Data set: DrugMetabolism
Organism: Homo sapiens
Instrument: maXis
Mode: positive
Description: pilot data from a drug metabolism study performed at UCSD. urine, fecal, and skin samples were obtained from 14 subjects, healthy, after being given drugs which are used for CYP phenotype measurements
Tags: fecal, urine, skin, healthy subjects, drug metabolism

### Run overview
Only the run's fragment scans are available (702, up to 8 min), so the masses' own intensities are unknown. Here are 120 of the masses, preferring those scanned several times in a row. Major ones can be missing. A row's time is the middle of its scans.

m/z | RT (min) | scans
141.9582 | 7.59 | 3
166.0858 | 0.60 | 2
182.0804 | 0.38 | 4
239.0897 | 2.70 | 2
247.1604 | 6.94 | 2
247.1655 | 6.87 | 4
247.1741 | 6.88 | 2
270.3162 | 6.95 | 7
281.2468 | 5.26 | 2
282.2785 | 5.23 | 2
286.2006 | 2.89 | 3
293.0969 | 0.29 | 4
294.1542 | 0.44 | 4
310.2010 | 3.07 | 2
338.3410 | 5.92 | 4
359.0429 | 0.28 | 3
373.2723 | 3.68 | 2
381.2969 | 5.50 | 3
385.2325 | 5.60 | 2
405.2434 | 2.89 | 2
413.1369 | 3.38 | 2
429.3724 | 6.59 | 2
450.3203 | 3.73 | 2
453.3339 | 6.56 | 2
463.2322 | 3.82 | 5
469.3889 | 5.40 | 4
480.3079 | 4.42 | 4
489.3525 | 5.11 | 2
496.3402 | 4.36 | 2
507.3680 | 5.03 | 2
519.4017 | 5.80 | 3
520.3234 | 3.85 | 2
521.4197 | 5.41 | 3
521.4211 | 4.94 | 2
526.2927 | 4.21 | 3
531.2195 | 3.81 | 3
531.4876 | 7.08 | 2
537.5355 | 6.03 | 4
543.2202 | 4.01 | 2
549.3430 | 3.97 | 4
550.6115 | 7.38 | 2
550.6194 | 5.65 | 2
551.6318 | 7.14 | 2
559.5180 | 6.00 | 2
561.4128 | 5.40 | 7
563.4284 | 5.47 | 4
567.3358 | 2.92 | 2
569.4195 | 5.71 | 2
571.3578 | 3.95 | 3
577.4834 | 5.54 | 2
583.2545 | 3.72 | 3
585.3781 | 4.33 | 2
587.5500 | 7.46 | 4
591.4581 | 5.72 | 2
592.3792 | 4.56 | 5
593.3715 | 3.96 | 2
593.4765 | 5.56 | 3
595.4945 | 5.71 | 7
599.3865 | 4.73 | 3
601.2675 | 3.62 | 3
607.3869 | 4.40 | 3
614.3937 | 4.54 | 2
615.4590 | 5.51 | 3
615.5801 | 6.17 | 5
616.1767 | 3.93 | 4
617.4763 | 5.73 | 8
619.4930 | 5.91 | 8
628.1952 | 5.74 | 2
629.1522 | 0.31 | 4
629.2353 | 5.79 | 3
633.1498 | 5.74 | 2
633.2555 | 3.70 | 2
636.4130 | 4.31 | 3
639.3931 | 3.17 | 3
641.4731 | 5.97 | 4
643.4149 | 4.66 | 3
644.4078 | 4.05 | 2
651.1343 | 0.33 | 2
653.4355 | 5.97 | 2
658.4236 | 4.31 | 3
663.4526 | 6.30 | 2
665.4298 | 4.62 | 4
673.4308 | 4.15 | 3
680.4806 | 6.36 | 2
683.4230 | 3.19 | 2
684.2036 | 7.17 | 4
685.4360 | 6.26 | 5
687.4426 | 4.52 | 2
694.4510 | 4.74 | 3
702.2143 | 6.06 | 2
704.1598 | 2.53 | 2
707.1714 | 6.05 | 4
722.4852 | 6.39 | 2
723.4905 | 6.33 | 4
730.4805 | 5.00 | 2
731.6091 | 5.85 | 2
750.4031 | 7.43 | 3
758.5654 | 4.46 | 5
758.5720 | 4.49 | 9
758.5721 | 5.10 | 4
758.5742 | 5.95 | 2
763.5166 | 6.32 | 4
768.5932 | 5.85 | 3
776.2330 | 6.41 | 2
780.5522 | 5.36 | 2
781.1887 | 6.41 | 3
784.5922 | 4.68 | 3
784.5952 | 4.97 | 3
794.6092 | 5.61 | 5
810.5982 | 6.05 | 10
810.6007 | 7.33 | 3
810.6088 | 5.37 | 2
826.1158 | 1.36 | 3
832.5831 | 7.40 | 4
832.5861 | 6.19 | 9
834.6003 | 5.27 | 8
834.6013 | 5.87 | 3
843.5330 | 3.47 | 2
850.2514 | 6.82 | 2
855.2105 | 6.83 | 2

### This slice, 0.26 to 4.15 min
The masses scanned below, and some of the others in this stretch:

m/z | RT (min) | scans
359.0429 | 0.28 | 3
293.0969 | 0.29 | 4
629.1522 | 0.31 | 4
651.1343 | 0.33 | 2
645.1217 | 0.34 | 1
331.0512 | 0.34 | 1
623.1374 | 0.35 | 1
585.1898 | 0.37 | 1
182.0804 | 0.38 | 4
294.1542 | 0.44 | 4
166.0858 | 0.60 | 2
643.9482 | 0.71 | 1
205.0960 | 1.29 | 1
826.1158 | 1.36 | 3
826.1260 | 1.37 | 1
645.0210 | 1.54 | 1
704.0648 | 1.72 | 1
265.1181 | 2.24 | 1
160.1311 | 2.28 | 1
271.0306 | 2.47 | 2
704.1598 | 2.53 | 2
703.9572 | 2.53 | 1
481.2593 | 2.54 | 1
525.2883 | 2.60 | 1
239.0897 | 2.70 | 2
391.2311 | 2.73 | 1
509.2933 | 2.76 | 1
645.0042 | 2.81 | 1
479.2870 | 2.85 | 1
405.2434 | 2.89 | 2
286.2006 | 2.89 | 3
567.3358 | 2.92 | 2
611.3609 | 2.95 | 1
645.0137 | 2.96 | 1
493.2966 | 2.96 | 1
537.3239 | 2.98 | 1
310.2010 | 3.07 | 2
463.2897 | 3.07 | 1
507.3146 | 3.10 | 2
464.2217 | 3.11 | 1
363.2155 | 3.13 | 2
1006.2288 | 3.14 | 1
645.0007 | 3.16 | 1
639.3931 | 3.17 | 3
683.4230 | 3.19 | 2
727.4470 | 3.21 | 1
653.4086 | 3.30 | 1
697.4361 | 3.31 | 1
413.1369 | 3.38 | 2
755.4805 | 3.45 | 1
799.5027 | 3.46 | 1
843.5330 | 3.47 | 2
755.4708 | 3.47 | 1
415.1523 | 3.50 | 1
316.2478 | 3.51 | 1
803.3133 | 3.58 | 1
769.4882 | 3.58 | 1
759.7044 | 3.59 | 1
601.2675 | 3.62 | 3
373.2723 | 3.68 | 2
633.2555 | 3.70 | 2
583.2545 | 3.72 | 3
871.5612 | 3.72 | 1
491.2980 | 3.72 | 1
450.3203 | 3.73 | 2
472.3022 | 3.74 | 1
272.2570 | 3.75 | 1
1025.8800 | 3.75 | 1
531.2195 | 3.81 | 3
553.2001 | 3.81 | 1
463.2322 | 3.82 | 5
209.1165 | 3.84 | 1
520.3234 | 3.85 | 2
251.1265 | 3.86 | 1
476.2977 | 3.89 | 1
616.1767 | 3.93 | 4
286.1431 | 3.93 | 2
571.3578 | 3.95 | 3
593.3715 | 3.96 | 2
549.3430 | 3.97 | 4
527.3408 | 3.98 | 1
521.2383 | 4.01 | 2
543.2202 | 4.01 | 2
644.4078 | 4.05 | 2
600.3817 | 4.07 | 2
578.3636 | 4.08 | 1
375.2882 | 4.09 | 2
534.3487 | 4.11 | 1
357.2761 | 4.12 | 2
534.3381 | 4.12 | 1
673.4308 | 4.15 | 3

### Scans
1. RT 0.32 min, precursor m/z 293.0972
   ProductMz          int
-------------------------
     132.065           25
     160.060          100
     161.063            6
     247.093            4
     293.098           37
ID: [M+H]+, C10H16N2O8, O=C(O)CN(CCN(CC(=O)O)CC(=O)O)CC(=O)O, EDTA [level 2]. Class: Organic acids and derivatives / Carboxylic acids and derivatives.
Fragment ions:
293.098 C10H17N2O8+ precursor
247.093 C9H15N2O6+ loss of CH2O2
160.060 C6H10NO4+ from *CCN(CC(=O)O)CC(=O)O
132.065 C5H10NO3+ loss of C5H7NO5

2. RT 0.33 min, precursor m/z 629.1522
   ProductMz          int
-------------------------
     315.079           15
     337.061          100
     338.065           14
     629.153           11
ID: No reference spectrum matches. Formula candidates: C30H29O15+, score 0.19.

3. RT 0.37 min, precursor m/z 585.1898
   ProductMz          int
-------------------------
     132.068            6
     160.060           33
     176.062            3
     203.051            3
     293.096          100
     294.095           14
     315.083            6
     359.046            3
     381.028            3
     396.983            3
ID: Appears at about the same time as scan 1, and together they fit one molecule, C10H16N2O8, as [M+H]+ there and [2M+H]+ here. The ion is then C20H33N4O16+.
Fragment ions:
293.096 C10H17N2O8+
160.060 C6H10NO4+

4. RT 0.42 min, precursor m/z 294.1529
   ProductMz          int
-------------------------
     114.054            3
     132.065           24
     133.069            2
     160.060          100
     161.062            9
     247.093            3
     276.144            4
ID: Likely formula C12H23NO7 ([M+H]+, ion C12H24NO7+). (p = 0.77). Likely class: Carboxylic acids and derivatives.
Fragment ions:
160.060 C6H10NO4+ loss of C6H14O3
132.065 C5H10NO3+ loss of C7H14O4

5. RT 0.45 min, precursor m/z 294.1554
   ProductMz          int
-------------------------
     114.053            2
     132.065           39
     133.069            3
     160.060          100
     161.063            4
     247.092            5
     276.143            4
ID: Likely formula C12H23NO7 ([M+H]+, ion C12H24NO7+). (p = 0.77). Likely class: Carboxylic acids and derivatives.
Fragment ions:
276.143 C12H22NO6+ loss of H2O
160.060 C6H10NO4+ loss of C6H14O3
132.065 C5H10NO3+ loss of C7H14O4

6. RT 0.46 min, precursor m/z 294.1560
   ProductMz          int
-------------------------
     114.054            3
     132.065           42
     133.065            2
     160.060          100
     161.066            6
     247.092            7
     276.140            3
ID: Likely formula C12H23NO7 ([M+H]+, ion C12H24NO7+). (p = 0.77). Likely class: Carboxylic acids and derivatives.
Fragment ions:
160.060 C6H10NO4+ loss of C6H14O3
132.065 C5H10NO3+ loss of C7H14O4

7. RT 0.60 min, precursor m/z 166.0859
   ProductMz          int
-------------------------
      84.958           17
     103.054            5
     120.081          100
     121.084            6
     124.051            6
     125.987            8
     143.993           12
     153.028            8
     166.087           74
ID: [M+H]+ of C9H11NO2, probably Phenylalanine, NC(Cc1ccccc1)C(=O)O. (p = 0.89). Likely class: Carboxylic acids and derivatives. A better scan would help confirm this.
Fragment ions:
166.087 C9H12NO2+ precursor
120.081 C8H10N+ phenylalanine immonium
103.054 C8H7+ loss of CH5NO2
Ranked candidates for C9H11NO2 [M+H]+:
Phenylalanine, NC(Cc1ccccc1)C(=O)O, p=89%
not listed, p=11%

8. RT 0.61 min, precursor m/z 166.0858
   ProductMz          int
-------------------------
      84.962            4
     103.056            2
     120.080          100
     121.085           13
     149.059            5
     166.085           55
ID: C9H11NO2, seen as [M+H]+; assigned to Phenylalanine, NC(Cc1ccccc1)C(=O)O. (p = 0.93). Likely class: Carboxylic acids and derivatives.
Fragment ions:
166.085 C9H12NO2+ precursor
149.059 C9H9O2+ loss of NH3
120.080 C8H10N+ phenylalanine immonium
Ranked candidates for C9H11NO2 [M+H]+:
Phenylalanine, NC(Cc1ccccc1)C(=O)O, p=93%
not listed, p=7%

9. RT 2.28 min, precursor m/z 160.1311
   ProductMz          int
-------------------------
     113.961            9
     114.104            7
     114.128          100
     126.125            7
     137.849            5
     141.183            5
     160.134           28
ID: Ion formula C8H18NO2+; adduct and structure open. (p = 1.00). Likely class: Carboxylic acids and derivatives.
Fragment ions:
160.134 C8H18NO2+ precursor
114.128 C7H16N+ loss of CH2O2

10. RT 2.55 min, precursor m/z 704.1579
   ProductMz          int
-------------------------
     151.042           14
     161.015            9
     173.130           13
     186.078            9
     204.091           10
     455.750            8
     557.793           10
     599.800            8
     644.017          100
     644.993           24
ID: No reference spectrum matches. No formula scored well.

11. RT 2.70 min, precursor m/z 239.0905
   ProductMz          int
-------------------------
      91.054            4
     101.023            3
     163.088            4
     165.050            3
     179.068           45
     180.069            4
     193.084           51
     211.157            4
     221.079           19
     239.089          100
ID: Likely formula C12H14O5 ([M+H]+, ion C12H15O5+). (p = 0.95).
Fragment ions:
239.089 C12H15O5+ precursor
221.079 C12H13O4+ loss of H2O
193.084 C11H13O3+ loss of CH2O2
179.068 C10H11O3+ loss of C2H4O2
101.023 C4H5O3+ loss of C8H10O2
91.054 C7H7+ loss of C5H8O5
Ranked candidates for C12H14O5 [M+H]+:
3-carboxy-4-methyl-5-propylene-2-furanpropanoic acid, CC=Cc1oc(CCC(=O)O)c(C(=O)O)c1C, p=35%
3,4-dimethyl-5-carboxyethyl-2-furanacrylic acid, Cc1c(C=CC(=O)O)oc(CCC(=O)O)c1C, p=14%
CC1=CC(=O)C(CC(=O)O)(CC(=O)O)C(C)=C1, p=4%
CC1=CC=C(C)C(CC(=O)O)(CC(=O)O)C1=O, p=3%
not listed, p=44%

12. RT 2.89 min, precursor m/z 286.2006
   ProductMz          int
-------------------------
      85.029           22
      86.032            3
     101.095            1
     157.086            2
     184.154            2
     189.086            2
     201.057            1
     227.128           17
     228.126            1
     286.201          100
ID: Ion formula C15H28NO4+; adduct and structure open. (p = 0.99). Likely class: Fatty Acyls.
Fragment ions:
286.201 C15H28NO4+ precursor
227.128 C12H19O4+ loss of C3H9N
157.086 C8H13O3+ loss of C7H15NO
101.095 C6H13O+ loss of C9H15NO3
85.029 C4H5O2+

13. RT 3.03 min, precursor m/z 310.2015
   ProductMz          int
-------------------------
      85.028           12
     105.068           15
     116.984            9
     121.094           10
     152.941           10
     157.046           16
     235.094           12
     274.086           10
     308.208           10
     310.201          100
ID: Ion formula C17H28NO4+; adduct and structure open. A better scan would help confirm this.

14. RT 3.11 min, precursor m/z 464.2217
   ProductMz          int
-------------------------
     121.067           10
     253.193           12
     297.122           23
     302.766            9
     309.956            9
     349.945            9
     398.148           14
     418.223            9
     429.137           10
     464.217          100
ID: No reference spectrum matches. No formula scored well.

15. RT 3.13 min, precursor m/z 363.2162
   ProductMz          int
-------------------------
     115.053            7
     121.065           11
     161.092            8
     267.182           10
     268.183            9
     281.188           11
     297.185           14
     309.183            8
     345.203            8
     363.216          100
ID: Likely formula C21H30O5 ([M+H]+, ion C21H31O5+). (p = 0.85). Likely class: Steroids and steroid derivatives.
Fragment ions:
363.216 C21H31O5+ precursor
345.203 C21H29O4+ loss of H2O
309.183 C21H25O2+ loss of 3 H2O
297.185 C20H25O2+
281.188 C20H25O+
121.065 C8H9O+
115.053 C9H7+
Ranked candidates for C21H30O5 [M+H]+:
18-hydroxycorticosterone, CC12CCC(=O)C=C1CCC1C2C(O)CC2(CO)C(C(=O)CO)CCC12, p=33%
CC12CCC(=O)C=C1CCC1C2C(=O)CC2(C)C1CCC2(O)C(O)CO, p=10%
Hydrocortisone, CC12CCC(=O)C=C1CCC1C2C(O)CC2(C)C1CCC2(O)C(=O)CO, p=5%
CC12CCC(=O)C=C1CCC1C2CCC2(CO)C1CC(O)C2C(=O)CO, p=3%
not listed, p=49%

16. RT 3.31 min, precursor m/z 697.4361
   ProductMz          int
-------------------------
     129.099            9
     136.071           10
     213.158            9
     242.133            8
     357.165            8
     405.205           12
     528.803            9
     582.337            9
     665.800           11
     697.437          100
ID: Best ion formula, uncertain: C38H62N2NaO8+. This ion alone may not settle the call.

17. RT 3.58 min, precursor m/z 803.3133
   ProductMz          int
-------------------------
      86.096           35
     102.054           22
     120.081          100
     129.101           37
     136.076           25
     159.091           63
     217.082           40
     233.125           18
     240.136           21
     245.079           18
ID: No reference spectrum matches. No formula scored well. Fragments with one fitting formula: 102.054 C4H8NO2+, 86.096 C5H12N+. Possible markers: 86.096 (leucine or isoleucine immonium).

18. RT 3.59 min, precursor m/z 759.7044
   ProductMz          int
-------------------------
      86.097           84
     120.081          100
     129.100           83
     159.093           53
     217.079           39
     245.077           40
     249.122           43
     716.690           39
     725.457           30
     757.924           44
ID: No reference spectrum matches. No formula scored well. Fragments with one fitting formula: 120.081 C8H10N+, 86.097 C5H12N+. Possible markers: 120.081 (phenylalanine immonium), 86.097 (leucine or isoleucine immonium).

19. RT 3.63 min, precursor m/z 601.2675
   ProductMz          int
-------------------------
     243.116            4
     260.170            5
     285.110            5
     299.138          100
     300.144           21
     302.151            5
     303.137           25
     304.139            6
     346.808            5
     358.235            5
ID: Best ion formula, uncertain: C33H37N4O7+. A better scan would help confirm this. (p = 0.77).
Fragment ions:
303.137 C21H19O2+
299.138 C17H19N2O3+

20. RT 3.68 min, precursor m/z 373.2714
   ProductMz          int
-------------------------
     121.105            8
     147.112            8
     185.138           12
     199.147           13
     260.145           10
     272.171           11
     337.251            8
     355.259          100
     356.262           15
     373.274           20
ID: Best ion formula, uncertain: C24H37O3+. (p = 0.83). Likely class: Steroids and steroid derivatives.
Fragment ions:
373.274 C24H37O3+ precursor
355.259 C24H35O2+ loss of H2O
337.251 C24H33O+ loss of 2 H2O
199.147 C15H19+ loss of C9H18O3

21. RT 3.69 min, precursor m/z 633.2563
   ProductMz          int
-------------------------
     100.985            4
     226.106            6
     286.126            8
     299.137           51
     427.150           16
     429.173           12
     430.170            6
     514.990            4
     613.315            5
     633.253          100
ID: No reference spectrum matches. No formula scored well.

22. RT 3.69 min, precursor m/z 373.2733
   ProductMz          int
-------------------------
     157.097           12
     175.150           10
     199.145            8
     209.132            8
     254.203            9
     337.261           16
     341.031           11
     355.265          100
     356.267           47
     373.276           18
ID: Likely formula C24H36O3 ([M+H]+, ion C24H37O3+). (p = 0.83). Likely class: Steroids and steroid derivatives.
Fragment ions:
373.276 C24H37O3+ precursor
355.265 C24H35O2+ loss of H2O
199.145 C15H19+ loss of C9H18O3
Ranked candidates for C24H40O5 [M+H-2H2O]+:
cholic acid, CC(CCC(=O)O)C1CCC2C3C(O)CC4CC(O)CCC4(C)C3CC(O)C12C, p=19%
not listed, p=81%

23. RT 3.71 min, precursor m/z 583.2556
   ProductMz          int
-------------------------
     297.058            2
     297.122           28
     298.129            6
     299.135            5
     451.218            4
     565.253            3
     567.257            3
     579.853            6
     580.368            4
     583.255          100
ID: Best ion formula, uncertain: C33H35N4O6+. (p = 0.86).
Fragment ions:
583.255 C33H35N4O6+ precursor
451.218 C26H31N2O5+ loss of C7H4N2O
297.122 C17H17N2O3+
297.058 C14H9N4O4+

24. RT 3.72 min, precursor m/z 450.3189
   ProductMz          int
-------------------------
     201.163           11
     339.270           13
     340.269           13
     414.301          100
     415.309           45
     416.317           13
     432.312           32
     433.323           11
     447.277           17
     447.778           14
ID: Likely formula C26H43NO5 ([M+H]+, ion C26H44NO5+). (p = 0.93). Likely class: Steroids and steroid derivatives.
Fragment ions:
432.312 C26H42NO4+ loss of H2O
414.301 C26H40NO3+ loss of 2 H2O
339.270 C24H35O+
201.163 C15H21+

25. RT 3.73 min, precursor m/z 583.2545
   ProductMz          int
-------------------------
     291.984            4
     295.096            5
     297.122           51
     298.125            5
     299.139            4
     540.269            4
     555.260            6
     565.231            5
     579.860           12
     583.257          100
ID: Best ion formula, uncertain: C33H35N4O6+. (p = 0.81).
Fragment ions:
583.257 C33H35N4O6+ precursor
555.260 C32H35N4O5+ loss of CO
297.122 C17H17N2O3+

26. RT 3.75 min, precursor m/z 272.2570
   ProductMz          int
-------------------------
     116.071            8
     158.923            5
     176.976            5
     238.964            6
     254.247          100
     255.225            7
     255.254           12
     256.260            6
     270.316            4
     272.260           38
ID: Ion formula C16H34NO2+; adduct and structure open. (p = 1.00).
Fragment ions:
272.260 C16H34NO2+ precursor
254.247 C16H32NO+ loss of H2O
116.071 C5H10NO2+ loss of C11H24

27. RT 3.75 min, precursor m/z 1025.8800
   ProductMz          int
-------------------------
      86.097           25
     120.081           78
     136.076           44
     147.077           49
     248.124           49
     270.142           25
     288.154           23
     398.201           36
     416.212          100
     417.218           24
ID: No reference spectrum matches. No formula scored well. Fragments with one fitting formula: 120.081 C8H10N+, 86.097 C5H12N+. Possible markers: 120.081 (phenylalanine immonium), 86.097 (leucine or isoleucine immonium).

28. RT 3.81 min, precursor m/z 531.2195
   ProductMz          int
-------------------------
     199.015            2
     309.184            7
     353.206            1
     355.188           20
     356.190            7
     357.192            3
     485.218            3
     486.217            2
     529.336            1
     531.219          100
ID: Likely formula C26H36O10 ([M+Na]+, ion C26H36NaO10+). (p = 0.85)

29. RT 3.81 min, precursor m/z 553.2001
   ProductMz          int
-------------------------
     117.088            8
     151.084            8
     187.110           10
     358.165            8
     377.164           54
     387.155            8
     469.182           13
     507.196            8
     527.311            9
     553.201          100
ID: Appears at about the same time as scan 28, and together they fit one molecule, C26H36O10, as [M+Na]+ there and [M+2Na-H]+ here. Going by this scan only: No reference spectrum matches. No formula scored well. Losses from the precursor: CH2O2 to 507.196, C6H8O6 to 377.164.

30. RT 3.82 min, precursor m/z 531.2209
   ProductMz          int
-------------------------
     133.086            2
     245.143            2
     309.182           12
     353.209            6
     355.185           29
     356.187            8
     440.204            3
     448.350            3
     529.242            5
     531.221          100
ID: Best ion formula, uncertain: C26H36NaO10+. A better scan would help confirm this. (p = 0.69).
Fragment ions:
531.221 C26H36NaO10+ precursor
355.185 C20H28NaO4+ loss of C6H8O6
133.086 C6H13O3+

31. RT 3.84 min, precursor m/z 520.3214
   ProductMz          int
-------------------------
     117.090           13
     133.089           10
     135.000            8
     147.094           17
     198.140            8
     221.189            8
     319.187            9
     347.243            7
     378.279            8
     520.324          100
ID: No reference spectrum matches. Formula candidates: C28H46N3O4S+, score 0.09.

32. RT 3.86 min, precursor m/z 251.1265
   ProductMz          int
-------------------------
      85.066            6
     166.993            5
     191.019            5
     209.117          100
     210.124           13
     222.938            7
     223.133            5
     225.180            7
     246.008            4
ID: Ion formula C14H19O4+; adduct and structure open. (p = 0.99).
Fragment ions:
223.133 C13H19O3+ loss of CO
209.117 C12H17O3+ loss of C2H2O
Ranked candidates for C14H20O5 [M+H-H2O]+:
CCCCCc1oc(CCC(=O)O)c(C(=O)O)c1C, p=25%
not listed, p=75%

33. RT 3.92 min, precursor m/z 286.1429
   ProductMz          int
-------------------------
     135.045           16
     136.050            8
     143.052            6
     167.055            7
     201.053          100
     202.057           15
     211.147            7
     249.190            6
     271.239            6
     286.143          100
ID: Ion formula C17H20NO3+; adduct and structure open. (p = 1.00). Likely class: Benzodioxoles.
Fragment ions:
286.143 C17H20NO3+ precursor
211.147 C16H19+ loss of CHNO3
201.053 C12H9O3+ loss of C5H11N
135.045 C8H7O2+ loss of C9H13NO

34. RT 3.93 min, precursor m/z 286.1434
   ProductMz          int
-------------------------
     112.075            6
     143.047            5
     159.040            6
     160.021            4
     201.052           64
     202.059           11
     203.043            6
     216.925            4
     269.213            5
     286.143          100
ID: Ion formula C17H20NO3+; adduct and structure open. (p = 0.98). Likely class: Benzodioxoles. A better scan would help confirm this.
Fragment ions:
286.143 C17H20NO3+ precursor
201.052 C12H9O3+ loss of C5H11N
143.047 C10H7O+ loss of C7H13NO2
112.075 C6H10NO+ loss of C11H10O2

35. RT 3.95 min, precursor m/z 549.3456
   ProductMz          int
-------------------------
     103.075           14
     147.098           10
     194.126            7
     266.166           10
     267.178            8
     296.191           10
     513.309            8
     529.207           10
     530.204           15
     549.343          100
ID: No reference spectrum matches. No formula scored well.

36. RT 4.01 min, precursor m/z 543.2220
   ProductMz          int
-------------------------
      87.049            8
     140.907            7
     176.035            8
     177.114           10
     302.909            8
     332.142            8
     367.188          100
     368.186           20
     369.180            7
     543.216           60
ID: Best ion formula, uncertain: C27H36NaO10+. A better scan would help confirm this. (p = 0.77).
Ranked candidates for C27H36O10 [M+Na]+:
CCCCCc1cc(O)c2c(c1)OC(C)(C)C1CCC(C(=O)OC3OC(C(=O)O)C(O)C(O)C3O)=CC21, p=10%
CCCCCc1cc(OC2OC(C(=O)O)C(O)C(O)C2O)c2c(c1)OC(C)(C)C1CCC(C(=O)O)=CC21, p=4%
not listed, p=86%

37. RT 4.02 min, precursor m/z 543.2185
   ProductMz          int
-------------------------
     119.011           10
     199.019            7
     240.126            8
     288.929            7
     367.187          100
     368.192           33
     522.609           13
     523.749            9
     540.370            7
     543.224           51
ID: Best ion formula, uncertain: C27H36NaO10+. (p = 0.61).
Fragment ions:
543.224 C27H36NaO10+ precursor
367.187 C21H28NaO4+ loss of C6H8O6
199.019 C6H8NaO6+

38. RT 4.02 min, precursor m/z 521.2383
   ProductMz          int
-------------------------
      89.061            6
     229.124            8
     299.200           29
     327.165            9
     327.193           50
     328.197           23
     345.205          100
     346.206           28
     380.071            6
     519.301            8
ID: Likely formula C27H36O10 ([M+H]+, ion C27H37O10+). (p = 0.88).
Fragment ions:
345.205 C21H29O4+ loss of C6H8O6
327.193 C21H27O3+ loss of C6H10O7
327.165 C13H27O9+ loss of C14H10O
299.200 C20H27O2+
229.124 C15H17O2+
89.061 C4H9O2+
Ranked candidates for C27H36O10 [M+H]+:
CCCCCc1cc(O)c2c(c1)OC(C)(C)C1CCC(C(=O)OC3OC(C(=O)O)C(O)C(O)C3O)=CC21, p=42%
CCCCCc1cc(OC2OC(C(=O)O)C(O)C(O)C2O)c2c(c1)OC(C)(C)C1CCC(C(=O)O)=CC21, p=5%
not listed, p=53%

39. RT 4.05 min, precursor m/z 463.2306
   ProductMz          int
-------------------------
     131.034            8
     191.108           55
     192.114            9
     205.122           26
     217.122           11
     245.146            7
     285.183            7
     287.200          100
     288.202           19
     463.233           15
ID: Ion formula C25H35O8+; adduct and structure open. (p = 0.97).
Fragment ions:
463.233 C25H35O8+ precursor
287.200 C19H27O2+ loss of C6H8O6
285.183 C19H25O2+ loss of C6H10O6
217.122 C14H17O2+
205.122 C13H17O2+
131.034 C5H7O4+

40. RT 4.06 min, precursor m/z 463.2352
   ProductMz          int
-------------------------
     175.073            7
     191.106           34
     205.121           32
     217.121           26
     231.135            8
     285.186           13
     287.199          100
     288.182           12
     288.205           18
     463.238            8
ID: Ion formula C25H35O8+; adduct and structure open. A better scan would help confirm this. (p = 0.95).
Fragment ions:
287.199 C19H27O2+ loss of C6H8O6
285.186 C19H25O2+ loss of C6H10O6
231.135 C15H19O2+
217.121 C14H17O2+
205.121 C13H17O2+
191.106 C12H15O2+
175.073 C11H11O2+

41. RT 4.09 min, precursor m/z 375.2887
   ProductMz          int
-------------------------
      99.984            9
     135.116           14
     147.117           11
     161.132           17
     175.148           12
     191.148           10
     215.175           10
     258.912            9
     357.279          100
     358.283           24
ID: Ion formula C24H39O3+; adduct and structure open. (p = 0.99). Likely class: Steroids and steroid derivatives.
Fragment ions:
357.279 C24H37O2+ loss of H2O
175.148 C13H19+
161.132 C12H17+
147.117 C11H15+
135.116 C10H15+

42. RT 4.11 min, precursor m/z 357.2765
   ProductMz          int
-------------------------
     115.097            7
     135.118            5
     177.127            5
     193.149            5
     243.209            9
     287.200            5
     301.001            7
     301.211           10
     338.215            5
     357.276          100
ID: Best ion formula, uncertain: C24H37O2+. A better scan would help confirm this.

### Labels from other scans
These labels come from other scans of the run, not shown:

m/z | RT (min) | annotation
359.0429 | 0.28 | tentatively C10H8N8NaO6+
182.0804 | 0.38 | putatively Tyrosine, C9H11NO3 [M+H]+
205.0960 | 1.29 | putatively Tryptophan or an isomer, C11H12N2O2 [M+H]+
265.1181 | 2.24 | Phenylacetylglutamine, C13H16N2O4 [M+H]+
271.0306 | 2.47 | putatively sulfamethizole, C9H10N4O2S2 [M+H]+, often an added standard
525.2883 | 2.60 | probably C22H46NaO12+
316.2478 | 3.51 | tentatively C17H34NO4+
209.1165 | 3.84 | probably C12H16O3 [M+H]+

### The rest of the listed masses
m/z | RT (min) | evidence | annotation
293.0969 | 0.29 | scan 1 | putatively EDTA, C10H16N2O8 [M+H]+, usually a lab contaminant
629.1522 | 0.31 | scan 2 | not assigned
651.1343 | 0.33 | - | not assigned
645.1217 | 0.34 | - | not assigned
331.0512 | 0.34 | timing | probably [M+K]+ of the molecule that gives 293.0969 (putatively EDTA), usually a lab contaminant
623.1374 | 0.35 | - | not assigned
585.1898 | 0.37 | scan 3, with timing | probably [2M+H]+ of the molecule that gives 293.0969 (putatively EDTA), usually a lab contaminant
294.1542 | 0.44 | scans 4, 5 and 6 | probably C12H23NO7 [M+H]+
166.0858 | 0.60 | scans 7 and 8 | likely Phenylalanine, C9H11NO2 [M+H]+
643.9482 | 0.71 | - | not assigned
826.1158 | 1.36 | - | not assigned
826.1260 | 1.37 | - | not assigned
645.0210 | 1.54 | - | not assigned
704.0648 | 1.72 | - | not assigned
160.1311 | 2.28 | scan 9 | C8H18NO2+
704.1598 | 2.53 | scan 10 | not assigned
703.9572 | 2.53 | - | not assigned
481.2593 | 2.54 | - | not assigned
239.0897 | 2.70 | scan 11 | probably C12H14O5 [M+H]+
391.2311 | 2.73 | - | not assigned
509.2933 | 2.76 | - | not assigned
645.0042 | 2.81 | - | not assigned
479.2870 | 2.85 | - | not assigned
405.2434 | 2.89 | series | probably an ethoxylated polymer, one of a series with steps of C2H4O
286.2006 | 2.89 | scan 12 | C15H28NO4+
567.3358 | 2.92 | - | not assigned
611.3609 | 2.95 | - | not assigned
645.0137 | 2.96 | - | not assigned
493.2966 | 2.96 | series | probably an ethoxylated polymer, one of a series with steps of C2H4O
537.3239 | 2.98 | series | probably an ethoxylated polymer, one of a series with steps of C2H4O
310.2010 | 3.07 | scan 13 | probably C17H28NO4+
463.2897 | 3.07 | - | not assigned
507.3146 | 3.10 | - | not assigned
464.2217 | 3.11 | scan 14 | not assigned
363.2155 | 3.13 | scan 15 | probably C21H30O5 [M+H]+
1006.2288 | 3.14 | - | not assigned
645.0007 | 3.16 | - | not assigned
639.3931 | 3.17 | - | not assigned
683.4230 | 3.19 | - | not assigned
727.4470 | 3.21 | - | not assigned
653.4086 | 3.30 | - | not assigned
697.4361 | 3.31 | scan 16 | tentatively C38H62N2NaO8+
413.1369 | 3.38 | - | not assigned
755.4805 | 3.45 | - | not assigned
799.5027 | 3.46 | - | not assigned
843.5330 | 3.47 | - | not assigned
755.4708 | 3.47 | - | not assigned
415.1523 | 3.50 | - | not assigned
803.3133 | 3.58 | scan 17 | not assigned
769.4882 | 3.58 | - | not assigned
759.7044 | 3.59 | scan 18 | not assigned
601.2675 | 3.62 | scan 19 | tentatively C33H37N4O7+
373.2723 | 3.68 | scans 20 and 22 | probably C24H36O3 [M+H]+
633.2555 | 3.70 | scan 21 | not assigned
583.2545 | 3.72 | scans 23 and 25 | tentatively C33H35N4O6+
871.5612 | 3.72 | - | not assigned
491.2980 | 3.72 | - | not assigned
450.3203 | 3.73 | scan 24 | probably C26H43NO5 [M+H]+
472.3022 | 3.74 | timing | probably [M+Na]+ of the molecule that gives 450.3203 (C26H43NO5)
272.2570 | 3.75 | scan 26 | C16H34NO2+
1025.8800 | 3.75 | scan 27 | not assigned
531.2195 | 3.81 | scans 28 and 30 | probably C26H36O10 [M+Na]+
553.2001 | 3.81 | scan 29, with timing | probably [M+2Na-H]+ of the molecule that gives 531.2195 (C26H36O10)
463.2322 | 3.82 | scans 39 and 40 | C25H35O8+
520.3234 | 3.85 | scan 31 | not assigned
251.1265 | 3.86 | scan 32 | C14H19O4+
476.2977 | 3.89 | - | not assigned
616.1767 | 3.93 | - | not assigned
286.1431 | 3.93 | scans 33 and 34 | C17H20NO3+
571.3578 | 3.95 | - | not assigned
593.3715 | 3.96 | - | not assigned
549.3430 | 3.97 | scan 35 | not assigned
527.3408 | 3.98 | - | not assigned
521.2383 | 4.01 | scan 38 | probably C27H36O10 [M+H]+
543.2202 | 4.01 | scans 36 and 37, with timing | probably [M+Na]+ of the molecule that gives 521.2383 (C27H36O10)
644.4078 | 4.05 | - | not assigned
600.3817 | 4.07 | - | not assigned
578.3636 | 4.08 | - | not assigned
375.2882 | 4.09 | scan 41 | C24H39O3+
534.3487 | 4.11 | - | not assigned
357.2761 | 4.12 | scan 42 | tentatively C24H37O2+
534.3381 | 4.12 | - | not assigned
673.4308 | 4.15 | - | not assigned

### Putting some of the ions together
- At 0.29 min, 3 masses probably come from one molecule, putatively EDTA (C10H16N2O8), usually a lab contaminant: 293.0969 [M+H]+, 331.0512 [M+K]+ and 585.1898 [2M+H]+.
- At 3.73 min, 2 masses probably come from one molecule, C26H43NO5: 450.3203 [M+H]+ and 472.3022 [M+Na]+.
- At 3.81 min, 2 masses probably come from one molecule, C26H36O10: 531.2195 [M+Na]+ and 553.2001 [M+2Na-H]+.
- At 4.01 min, 2 masses probably come from one molecule, C27H36O10: 521.2383 [M+H]+ and 543.2202 [M+Na]+.